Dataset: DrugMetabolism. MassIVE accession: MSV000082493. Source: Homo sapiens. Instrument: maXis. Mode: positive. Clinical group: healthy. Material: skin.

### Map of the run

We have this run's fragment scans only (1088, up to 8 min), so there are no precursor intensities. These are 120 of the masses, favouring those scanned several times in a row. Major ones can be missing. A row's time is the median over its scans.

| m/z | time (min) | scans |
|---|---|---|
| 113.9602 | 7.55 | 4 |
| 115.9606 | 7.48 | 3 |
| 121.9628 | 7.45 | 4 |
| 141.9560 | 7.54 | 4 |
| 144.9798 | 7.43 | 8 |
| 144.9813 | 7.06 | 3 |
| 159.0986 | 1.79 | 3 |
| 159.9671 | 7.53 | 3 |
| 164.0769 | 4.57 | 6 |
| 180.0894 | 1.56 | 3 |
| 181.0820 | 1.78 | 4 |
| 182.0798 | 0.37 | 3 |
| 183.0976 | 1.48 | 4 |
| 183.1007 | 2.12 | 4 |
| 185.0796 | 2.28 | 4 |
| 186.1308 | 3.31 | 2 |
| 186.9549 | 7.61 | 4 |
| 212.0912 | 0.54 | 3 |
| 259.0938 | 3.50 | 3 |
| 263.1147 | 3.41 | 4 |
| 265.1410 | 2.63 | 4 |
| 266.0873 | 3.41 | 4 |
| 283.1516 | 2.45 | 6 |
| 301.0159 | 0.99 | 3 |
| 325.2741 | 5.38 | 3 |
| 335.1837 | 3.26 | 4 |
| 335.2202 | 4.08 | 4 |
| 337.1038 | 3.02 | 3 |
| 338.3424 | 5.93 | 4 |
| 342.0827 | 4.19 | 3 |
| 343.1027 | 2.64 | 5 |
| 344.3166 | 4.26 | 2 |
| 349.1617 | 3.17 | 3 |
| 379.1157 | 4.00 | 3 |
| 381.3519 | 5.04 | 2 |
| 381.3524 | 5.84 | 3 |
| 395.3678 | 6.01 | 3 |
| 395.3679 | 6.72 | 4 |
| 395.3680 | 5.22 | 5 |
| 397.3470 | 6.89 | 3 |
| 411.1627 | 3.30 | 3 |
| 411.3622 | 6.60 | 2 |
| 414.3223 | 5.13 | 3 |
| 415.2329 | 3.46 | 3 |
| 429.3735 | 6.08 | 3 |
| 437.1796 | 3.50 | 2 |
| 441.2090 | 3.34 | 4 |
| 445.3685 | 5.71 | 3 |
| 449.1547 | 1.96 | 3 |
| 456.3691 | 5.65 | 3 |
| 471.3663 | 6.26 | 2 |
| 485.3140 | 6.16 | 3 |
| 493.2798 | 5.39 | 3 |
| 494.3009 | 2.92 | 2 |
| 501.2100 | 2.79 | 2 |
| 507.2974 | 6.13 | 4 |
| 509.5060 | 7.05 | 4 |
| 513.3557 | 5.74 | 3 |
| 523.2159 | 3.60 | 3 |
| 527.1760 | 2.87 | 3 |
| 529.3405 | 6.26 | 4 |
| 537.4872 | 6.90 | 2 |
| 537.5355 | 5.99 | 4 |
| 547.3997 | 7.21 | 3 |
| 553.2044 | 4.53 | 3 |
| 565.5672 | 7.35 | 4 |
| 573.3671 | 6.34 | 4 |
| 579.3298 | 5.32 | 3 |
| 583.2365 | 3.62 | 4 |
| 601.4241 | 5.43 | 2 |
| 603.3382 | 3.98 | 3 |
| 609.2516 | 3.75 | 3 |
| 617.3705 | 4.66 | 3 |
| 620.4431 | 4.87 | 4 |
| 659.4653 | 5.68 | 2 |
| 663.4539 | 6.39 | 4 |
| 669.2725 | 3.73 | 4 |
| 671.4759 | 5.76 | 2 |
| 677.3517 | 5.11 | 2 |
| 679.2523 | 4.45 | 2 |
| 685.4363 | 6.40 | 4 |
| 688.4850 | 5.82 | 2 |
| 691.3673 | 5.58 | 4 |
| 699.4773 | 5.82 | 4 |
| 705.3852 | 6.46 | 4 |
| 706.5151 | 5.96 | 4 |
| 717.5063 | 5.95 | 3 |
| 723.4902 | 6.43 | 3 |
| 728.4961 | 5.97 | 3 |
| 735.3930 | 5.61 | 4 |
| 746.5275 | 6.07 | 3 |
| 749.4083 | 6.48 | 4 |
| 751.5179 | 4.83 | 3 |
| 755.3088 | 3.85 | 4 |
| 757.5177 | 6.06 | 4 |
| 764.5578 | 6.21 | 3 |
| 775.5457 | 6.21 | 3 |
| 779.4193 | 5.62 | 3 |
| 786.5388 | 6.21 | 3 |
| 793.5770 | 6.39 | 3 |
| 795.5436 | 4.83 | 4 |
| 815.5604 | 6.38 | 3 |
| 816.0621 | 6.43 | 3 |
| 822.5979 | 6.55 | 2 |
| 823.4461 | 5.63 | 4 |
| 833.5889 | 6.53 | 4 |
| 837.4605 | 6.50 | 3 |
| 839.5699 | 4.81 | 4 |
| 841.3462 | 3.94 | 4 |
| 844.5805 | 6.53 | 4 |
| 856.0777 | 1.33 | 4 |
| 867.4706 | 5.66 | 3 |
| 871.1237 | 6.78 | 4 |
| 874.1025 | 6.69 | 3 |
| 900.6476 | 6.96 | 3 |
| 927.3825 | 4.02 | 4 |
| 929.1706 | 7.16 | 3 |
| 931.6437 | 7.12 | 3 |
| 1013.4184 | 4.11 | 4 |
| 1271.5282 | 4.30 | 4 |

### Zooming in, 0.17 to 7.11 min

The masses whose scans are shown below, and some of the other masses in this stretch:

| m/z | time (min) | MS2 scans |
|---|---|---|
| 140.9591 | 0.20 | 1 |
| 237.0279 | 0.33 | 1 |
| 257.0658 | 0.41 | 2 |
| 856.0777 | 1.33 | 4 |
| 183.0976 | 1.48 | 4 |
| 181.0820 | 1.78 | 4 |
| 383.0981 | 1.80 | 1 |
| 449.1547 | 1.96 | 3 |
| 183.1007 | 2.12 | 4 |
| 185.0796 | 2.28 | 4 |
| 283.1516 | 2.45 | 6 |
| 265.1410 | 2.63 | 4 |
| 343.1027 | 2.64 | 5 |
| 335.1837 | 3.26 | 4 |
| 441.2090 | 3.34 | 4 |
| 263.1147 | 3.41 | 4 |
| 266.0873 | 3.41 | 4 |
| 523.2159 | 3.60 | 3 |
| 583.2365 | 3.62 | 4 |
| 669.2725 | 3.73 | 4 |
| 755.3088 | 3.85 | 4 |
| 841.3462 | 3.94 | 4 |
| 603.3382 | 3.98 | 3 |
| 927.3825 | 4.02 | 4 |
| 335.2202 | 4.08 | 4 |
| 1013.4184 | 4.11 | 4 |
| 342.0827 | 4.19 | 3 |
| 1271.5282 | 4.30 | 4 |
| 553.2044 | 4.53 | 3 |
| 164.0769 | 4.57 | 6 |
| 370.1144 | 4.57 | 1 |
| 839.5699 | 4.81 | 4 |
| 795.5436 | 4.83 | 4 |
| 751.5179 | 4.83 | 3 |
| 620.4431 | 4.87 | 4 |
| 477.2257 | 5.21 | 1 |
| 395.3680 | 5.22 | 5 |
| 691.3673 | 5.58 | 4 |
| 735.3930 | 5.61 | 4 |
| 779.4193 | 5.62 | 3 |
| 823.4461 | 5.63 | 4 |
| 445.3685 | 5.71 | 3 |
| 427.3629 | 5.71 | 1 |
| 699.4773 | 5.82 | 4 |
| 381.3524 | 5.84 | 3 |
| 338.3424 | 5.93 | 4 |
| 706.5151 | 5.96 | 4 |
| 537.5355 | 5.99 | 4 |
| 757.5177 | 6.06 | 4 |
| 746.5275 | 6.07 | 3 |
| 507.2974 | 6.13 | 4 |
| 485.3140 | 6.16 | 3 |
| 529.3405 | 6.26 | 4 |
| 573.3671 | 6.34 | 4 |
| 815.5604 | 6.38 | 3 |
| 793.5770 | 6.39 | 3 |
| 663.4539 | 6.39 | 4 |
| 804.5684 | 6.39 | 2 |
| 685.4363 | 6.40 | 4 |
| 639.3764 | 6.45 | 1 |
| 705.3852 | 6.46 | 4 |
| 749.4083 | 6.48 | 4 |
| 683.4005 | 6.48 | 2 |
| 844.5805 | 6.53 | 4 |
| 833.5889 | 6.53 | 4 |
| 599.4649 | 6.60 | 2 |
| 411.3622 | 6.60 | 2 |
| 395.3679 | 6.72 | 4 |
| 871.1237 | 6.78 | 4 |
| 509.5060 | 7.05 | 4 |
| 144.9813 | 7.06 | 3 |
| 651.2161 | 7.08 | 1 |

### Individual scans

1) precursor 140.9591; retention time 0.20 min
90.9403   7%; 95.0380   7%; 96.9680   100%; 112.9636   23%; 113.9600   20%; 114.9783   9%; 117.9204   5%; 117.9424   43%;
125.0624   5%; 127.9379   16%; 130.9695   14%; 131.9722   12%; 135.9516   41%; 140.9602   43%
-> Likely inorganic or metal-containing ion. Estimated probability 0.80.

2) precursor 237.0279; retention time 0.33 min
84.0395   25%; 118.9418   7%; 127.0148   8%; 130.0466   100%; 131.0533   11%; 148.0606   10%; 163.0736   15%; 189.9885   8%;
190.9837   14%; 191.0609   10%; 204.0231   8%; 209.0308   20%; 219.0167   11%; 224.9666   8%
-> Losses from the precursor: H2O to 219.0167, CO to 209.0308, C2H6O to 190.9837. Formula: undetermined. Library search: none.

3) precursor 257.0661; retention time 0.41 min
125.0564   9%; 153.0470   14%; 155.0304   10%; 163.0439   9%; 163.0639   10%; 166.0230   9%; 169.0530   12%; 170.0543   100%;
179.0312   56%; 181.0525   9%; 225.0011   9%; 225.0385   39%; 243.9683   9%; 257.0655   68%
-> Ion formula C11H13O7+; adduct and structure open. A better scan would help confirm this.

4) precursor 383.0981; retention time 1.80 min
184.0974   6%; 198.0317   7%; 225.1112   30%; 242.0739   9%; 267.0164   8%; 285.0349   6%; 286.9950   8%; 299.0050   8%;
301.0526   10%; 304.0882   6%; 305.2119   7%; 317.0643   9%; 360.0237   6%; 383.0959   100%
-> Tentative composition C15H20NaO10+. A better scan would help confirm this. Estimated probability 0.70.
Peak formulas, by exact mass:
383.0959 precursor
225.1112 C12H17O4+

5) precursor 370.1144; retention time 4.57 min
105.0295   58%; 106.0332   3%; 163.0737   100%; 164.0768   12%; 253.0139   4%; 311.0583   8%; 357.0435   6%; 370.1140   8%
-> Formula: undetermined. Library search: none.

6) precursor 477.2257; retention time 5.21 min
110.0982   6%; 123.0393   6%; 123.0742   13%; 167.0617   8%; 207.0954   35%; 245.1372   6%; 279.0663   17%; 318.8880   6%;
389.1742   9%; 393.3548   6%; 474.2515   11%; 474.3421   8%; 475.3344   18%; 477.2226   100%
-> Tentative composition C27H34NaO6+. A better scan would help confirm this.

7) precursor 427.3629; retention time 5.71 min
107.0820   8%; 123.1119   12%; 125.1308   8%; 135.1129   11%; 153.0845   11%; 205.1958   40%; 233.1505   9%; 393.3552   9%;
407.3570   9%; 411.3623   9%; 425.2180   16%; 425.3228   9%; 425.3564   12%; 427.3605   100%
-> Losses from the precursor: HF to 407.3570. Fragments with one fitting formula: 125.1308 C9H17+. Formula: undetermined. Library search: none.

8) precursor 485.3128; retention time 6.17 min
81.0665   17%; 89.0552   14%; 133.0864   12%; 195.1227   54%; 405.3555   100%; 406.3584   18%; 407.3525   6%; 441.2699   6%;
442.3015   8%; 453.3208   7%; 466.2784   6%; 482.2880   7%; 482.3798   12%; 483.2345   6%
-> [M+H]+ of C23H48O8S; a weak lead is CCCCCCCCCCCCCCCOCCOCCOCCOCCOS(=O)(=O)O or something close to it. This ion alone may not settle the call. Estimated probability 0.63.
Peak formulas, by exact mass:
405.3555 C23H49O5+
195.1227 C8H19O5+
133.0864 C6H13O3+

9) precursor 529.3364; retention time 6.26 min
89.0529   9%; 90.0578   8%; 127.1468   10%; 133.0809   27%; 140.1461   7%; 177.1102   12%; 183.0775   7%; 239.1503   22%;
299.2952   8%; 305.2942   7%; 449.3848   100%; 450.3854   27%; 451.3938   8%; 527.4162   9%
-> Fragments with one fitting formula: 127.1468 C9H19+. Formula: undetermined. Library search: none.

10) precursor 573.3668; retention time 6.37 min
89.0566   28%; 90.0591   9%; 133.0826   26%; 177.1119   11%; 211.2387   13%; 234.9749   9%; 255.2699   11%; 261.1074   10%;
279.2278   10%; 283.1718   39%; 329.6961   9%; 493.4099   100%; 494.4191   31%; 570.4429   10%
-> Losses from the precursor: SO3 to 493.4099. Formula: undetermined. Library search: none.

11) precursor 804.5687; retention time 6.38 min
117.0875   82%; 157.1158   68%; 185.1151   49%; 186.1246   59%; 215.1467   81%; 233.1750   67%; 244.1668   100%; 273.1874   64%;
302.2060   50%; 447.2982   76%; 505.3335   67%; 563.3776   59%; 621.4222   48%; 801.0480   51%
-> Tentative composition C45H79N3O7P+. This ion alone may not settle the call. Estimated probability 0.54.
Peak formulas, by exact mass:
621.4222 C36H62O6P+
505.3335 C25H50N2O6P+
302.2060 C14H28N3O4+

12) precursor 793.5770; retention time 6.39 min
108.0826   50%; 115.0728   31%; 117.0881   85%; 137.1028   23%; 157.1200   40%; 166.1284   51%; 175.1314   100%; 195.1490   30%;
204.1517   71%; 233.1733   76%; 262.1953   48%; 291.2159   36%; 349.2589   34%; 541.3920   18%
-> Tentative composition C46H82O8P+. This ion alone may not settle the call. Estimated probability 0.54.
Peak formulas, by exact mass:
541.3920 C34H53O5+
291.2159 C15H31O5+
233.1733 C12H25O4+
175.1314 C9H19O3+
157.1200 C9H17O2+

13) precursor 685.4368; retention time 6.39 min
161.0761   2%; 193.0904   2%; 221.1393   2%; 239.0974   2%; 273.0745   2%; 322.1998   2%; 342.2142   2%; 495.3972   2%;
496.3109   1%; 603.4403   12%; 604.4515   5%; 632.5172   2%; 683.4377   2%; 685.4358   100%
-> Ion formula C42H63NaO4P+; adduct and structure open. This ion alone may not settle the call.

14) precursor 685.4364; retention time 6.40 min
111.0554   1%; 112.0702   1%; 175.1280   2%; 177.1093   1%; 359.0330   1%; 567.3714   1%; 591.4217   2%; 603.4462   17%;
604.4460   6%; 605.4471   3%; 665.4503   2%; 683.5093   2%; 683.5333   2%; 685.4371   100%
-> [M+Na]+ of C42H63O4P; a weak lead is Tris(2,4-di-tert-butylphenyl)phosphate, CC(C)(C)c1ccc(OP(=O)(Oc2ccc(C(C)(C)C)cc2C(C)(C)C)Oc2ccc(C(C)(C)C)cc2C(C)(C)C)c(C(C)(C)C)c1 or something close to it. This ion alone may not settle the call. Estimated probability 0.51.
Peak formulas, by exact mass:
685.4371 precursor
603.4462 C42H60NaO+

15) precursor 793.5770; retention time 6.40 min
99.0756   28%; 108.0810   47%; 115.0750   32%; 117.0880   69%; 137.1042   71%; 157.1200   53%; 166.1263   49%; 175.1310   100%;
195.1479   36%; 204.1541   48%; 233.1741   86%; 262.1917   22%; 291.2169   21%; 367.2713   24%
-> Tentative composition C46H82O8P+. This ion alone may not settle the call. Estimated probability 0.54.
Peak formulas, by exact mass:
291.2169 C15H31O5+
233.1741 C12H25O4+
175.1310 C9H19O3+
157.1200 C9H17O2+
115.0750 C6H11O2+

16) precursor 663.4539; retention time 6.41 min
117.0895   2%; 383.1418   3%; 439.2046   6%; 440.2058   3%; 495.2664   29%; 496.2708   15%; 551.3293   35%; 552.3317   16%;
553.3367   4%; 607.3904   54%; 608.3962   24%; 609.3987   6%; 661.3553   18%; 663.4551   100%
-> Comes out with scan 14, and together they fit one molecule, C42H63O4P, as [M+Na]+ there and [M+H]+ here. C42H63O4P, seen as [M+H]+. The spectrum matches Tris(2,4-di-tert-butylphenyl)phosphate, CC(C)(C)c1ccc(OP(=O)(Oc2ccc(C(C)(C)C)cc2C(C)(C)C)Oc2ccc(C(C)(C)C)cc2C(C)(C)C)c(C(C)(C)C)c1 (MSI level 2).
Peak formulas, by exact mass:
663.4551 precursor
607.3904 C38H56O4P+
551.3293 C34H48O4P+
495.2664 C30H40O4P+
439.2046 C26H32O4P+
383.1418 C22H24O4P+

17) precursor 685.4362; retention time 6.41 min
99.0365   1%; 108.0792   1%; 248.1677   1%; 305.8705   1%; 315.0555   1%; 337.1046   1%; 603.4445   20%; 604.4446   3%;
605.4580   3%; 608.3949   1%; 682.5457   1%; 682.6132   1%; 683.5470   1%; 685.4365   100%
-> Appears at about the same time as scan 16, and the two masses fit one molecule, C42H63O4P, as [M+H]+ there and [M+Na]+ here. The ion is then C42H63NaO4P+.

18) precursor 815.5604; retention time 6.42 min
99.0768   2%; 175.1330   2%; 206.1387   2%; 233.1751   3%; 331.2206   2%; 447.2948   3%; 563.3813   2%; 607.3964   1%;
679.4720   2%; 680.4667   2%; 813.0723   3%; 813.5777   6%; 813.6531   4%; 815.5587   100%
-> Tentative composition C46H81NaO8P+. This ion alone may not settle the call.

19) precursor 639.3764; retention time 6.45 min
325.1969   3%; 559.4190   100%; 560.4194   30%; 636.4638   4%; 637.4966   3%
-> Ion C29H60NaO11S+, likely [M+Na]+ of C29H60O11S; structure open. Estimated probability 0.85. Likely class: Organic sulfuric acids and derivatives.
Peak formulas, by exact mass:
559.4190 C29H60NaO8+
Ranked candidates for C29H60O11S [M+Na]+:
CCCCCCCCCCCCCCCOCCOCCOCCOCCOCCOCCOCCOS(=O)(=O)O (in silico) (20%)
not listed (80%)

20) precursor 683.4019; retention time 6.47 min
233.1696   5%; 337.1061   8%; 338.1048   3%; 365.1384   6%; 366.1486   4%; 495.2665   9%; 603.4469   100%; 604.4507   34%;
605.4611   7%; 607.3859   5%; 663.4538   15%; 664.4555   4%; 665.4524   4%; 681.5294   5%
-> Ion C31H64NaO12S+, likely [M+Na]+ of C31H64O12S; structure open. A better scan would help confirm this. Estimated probability 0.78.
Peak formulas, by exact mass:
603.4469 C31H64NaO9+
Ranked candidates for C31H64O12S [M+Na]+:
CCCCCCCCCCCCCCCOCCOCCOCCOCCOCCOCCOCCOCCOS(=O)(=O)O (in silico) (13%)
not listed (87%)

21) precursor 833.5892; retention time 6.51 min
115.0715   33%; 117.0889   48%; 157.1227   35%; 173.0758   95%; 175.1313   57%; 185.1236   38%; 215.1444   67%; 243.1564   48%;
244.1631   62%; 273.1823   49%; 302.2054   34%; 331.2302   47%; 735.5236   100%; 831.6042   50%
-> Tentatively the lipid PC 40:7 (C48H82NO8P, [M+H]+). What was isolated is the M+1 isotope of that ion. Estimated probability 0.60.

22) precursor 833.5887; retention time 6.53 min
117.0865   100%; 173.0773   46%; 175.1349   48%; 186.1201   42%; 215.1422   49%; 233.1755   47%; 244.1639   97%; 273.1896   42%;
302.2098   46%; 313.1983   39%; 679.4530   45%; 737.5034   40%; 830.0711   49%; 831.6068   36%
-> Tentative composition C48H83NO8P+. What was isolated is the M+1 isotope of that ion. Estimated probability 0.58.

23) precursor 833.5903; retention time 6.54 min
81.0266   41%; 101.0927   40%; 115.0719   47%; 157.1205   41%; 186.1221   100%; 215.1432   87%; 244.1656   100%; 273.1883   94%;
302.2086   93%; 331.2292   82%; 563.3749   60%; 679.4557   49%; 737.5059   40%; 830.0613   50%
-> Tentatively the lipid PC 40:7 (C48H82NO8P, [M+H]+). What was isolated is the M+1 isotope of that ion. Estimated probability 0.62.

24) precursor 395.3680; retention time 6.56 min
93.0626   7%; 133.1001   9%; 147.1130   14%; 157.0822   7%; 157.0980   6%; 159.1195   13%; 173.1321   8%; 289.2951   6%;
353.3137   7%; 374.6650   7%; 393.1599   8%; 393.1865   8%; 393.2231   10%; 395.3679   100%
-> Tentative composition C29H47+. A better scan would help confirm this.

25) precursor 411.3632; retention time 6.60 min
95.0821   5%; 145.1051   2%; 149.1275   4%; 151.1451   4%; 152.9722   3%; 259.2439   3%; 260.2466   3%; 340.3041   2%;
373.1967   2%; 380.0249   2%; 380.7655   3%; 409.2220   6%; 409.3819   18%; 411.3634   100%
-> Tentative composition C29H47O+. A better scan would help confirm this.

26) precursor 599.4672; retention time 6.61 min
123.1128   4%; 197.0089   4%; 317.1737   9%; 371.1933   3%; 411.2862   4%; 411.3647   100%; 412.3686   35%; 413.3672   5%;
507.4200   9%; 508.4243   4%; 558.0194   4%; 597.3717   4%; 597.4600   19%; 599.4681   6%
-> Tentative composition C38H63O5+. Estimated probability 0.74.
Peak formulas, by exact mass:
599.4681 precursor
507.4200 C35H55O2+
411.3647 C29H47O+
317.1737 C19H25O4+
Ranked candidates for C38H62O5 [M+H]+:
CCC(CCC(C)C1CCC2C3C(=O)C=C4CC(OC(=O)CCCCCCCC(=O)O)CCC4(C)C3CCC12C)C(C)C (in silico) (15%)
not listed (85%)

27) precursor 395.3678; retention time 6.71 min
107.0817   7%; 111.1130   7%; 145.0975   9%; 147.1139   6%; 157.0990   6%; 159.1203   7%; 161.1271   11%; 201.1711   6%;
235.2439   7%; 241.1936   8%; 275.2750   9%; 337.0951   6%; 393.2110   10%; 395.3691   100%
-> Tentative composition C29H47+. A better scan would help confirm this.

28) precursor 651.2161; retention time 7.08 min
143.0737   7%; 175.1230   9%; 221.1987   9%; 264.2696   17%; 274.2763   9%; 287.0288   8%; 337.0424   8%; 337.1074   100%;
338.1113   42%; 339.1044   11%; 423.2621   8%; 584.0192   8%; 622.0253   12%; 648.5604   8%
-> Tentative composition C36H36NaO10+. A better scan would help confirm this. Estimated probability 0.81.

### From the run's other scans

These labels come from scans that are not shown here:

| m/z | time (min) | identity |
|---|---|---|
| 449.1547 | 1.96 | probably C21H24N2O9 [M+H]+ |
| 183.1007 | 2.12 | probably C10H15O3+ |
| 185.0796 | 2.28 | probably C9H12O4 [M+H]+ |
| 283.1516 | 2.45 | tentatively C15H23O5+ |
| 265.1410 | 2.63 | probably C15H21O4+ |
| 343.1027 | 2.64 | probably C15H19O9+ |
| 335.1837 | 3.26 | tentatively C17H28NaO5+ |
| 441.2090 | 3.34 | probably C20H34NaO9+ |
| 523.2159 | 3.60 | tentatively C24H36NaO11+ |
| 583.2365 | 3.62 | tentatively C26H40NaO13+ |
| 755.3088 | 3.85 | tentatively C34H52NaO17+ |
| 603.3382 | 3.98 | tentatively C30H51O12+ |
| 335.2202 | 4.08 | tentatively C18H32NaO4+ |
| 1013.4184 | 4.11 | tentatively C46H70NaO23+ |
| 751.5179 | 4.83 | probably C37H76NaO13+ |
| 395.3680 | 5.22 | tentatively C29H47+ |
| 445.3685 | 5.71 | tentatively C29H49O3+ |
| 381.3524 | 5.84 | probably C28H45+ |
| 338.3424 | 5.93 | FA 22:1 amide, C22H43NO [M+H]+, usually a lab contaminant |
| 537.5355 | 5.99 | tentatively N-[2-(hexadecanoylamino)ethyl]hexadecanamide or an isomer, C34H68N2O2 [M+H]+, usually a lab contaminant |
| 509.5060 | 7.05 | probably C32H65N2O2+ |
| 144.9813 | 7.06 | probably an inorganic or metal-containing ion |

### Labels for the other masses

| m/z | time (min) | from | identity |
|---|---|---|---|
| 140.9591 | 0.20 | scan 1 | probably an inorganic or metal-containing ion |
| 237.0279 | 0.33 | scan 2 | unknown |
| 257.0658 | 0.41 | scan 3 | probably C11H13O7+ |
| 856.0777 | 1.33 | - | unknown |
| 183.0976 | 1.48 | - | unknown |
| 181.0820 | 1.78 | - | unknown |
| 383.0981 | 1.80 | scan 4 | tentatively C15H20NaO10+ |
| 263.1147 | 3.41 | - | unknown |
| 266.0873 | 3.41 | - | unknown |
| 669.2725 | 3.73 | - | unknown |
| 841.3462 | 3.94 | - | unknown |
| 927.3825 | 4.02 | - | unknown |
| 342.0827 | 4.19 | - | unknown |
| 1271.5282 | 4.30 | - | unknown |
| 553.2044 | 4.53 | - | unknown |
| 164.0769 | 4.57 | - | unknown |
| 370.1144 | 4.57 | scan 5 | unknown |
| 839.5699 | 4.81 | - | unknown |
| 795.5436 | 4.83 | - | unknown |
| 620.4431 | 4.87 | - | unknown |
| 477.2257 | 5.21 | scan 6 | tentatively C27H34NaO6+ |
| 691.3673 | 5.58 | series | likely an ethoxylated polymer, one of a series with steps of C2H4O |
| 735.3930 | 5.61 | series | likely an ethoxylated polymer, one of a series with steps of C2H4O |
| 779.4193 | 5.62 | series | likely an ethoxylated polymer, one of a series with steps of C2H4O |
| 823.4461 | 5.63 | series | likely an ethoxylated polymer, one of a series with steps of C2H4O |
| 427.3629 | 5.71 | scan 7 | unknown |
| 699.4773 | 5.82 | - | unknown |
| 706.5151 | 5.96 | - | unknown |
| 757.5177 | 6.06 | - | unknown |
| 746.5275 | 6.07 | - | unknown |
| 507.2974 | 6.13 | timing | probably [M+Na]+ of the molecule that gives 485.3140 (tentatively CCCCCCCCCCCCCCCOCCOCCOCCOCCOS(=O)(=O)O or an isomer), usually a lab contaminant |
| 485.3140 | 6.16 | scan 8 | tentatively CCCCCCCCCCCCCCCOCCOCCOCCOCCOS(=O)(=O)O or an isomer, C23H48O8S [M+H]+, usually a lab contaminant |
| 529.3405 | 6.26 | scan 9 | unknown |
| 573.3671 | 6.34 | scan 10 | unknown |
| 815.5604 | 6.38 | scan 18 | tentatively C46H81NaO8P+ |
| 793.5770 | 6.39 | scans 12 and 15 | tentatively C46H82O8P+ |
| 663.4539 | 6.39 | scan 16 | putatively Tris(2,4-di-tert-butylphenyl)phosphate, C42H63O4P [M+H]+, usually a lab contaminant |
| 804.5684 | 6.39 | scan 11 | tentatively C45H79N3O7P+ |
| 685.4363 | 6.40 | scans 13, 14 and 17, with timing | probably [M+Na]+ of the molecule that gives 663.4539 (putatively Tris(2,4-di-tert-butylphenyl)phosphate), usually a lab contaminant |
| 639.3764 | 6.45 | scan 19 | probably C29H60O11S [M+Na]+ |
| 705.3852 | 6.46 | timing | probably [M+2Na-H]+ of the molecule that gives 683.4005 (C31H64O12S) |
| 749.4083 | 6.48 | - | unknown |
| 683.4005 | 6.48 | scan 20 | probably C31H64O12S [M+Na]+ |
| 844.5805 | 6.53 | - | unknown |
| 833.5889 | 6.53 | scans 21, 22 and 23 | perhaps an isotope peak of C48H83NO8P+ |
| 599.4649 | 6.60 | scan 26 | tentatively C38H63O5+ |
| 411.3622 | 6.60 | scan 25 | tentatively C29H47O+ |
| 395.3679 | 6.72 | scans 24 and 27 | tentatively C29H47+ |
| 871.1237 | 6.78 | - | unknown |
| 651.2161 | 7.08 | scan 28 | tentatively C36H36NaO10+ |

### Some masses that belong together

- At 6.16 min, 2 masses probably come from one molecule, tentatively CCCCCCCCCCCCCCCOCCOCCOCCOCCOS(=O)(=O)O or an isomer (C23H48O8S), usually a lab contaminant: 485.3140 [M+H]+ and 507.2974 [M+Na]+.
- At 6.39 min, 2 masses probably come from one molecule, putatively Tris(2,4-di-tert-butylphenyl)phosphate (C42H63O4P), usually a lab contaminant: 663.4539 [M+H]+ and 685.4363 [M+Na]+.
- At 6.48 min, 2 masses probably come from one molecule, C31H64O12S: 683.4005 [M+Na]+ and 705.3852 [M+2Na-H]+.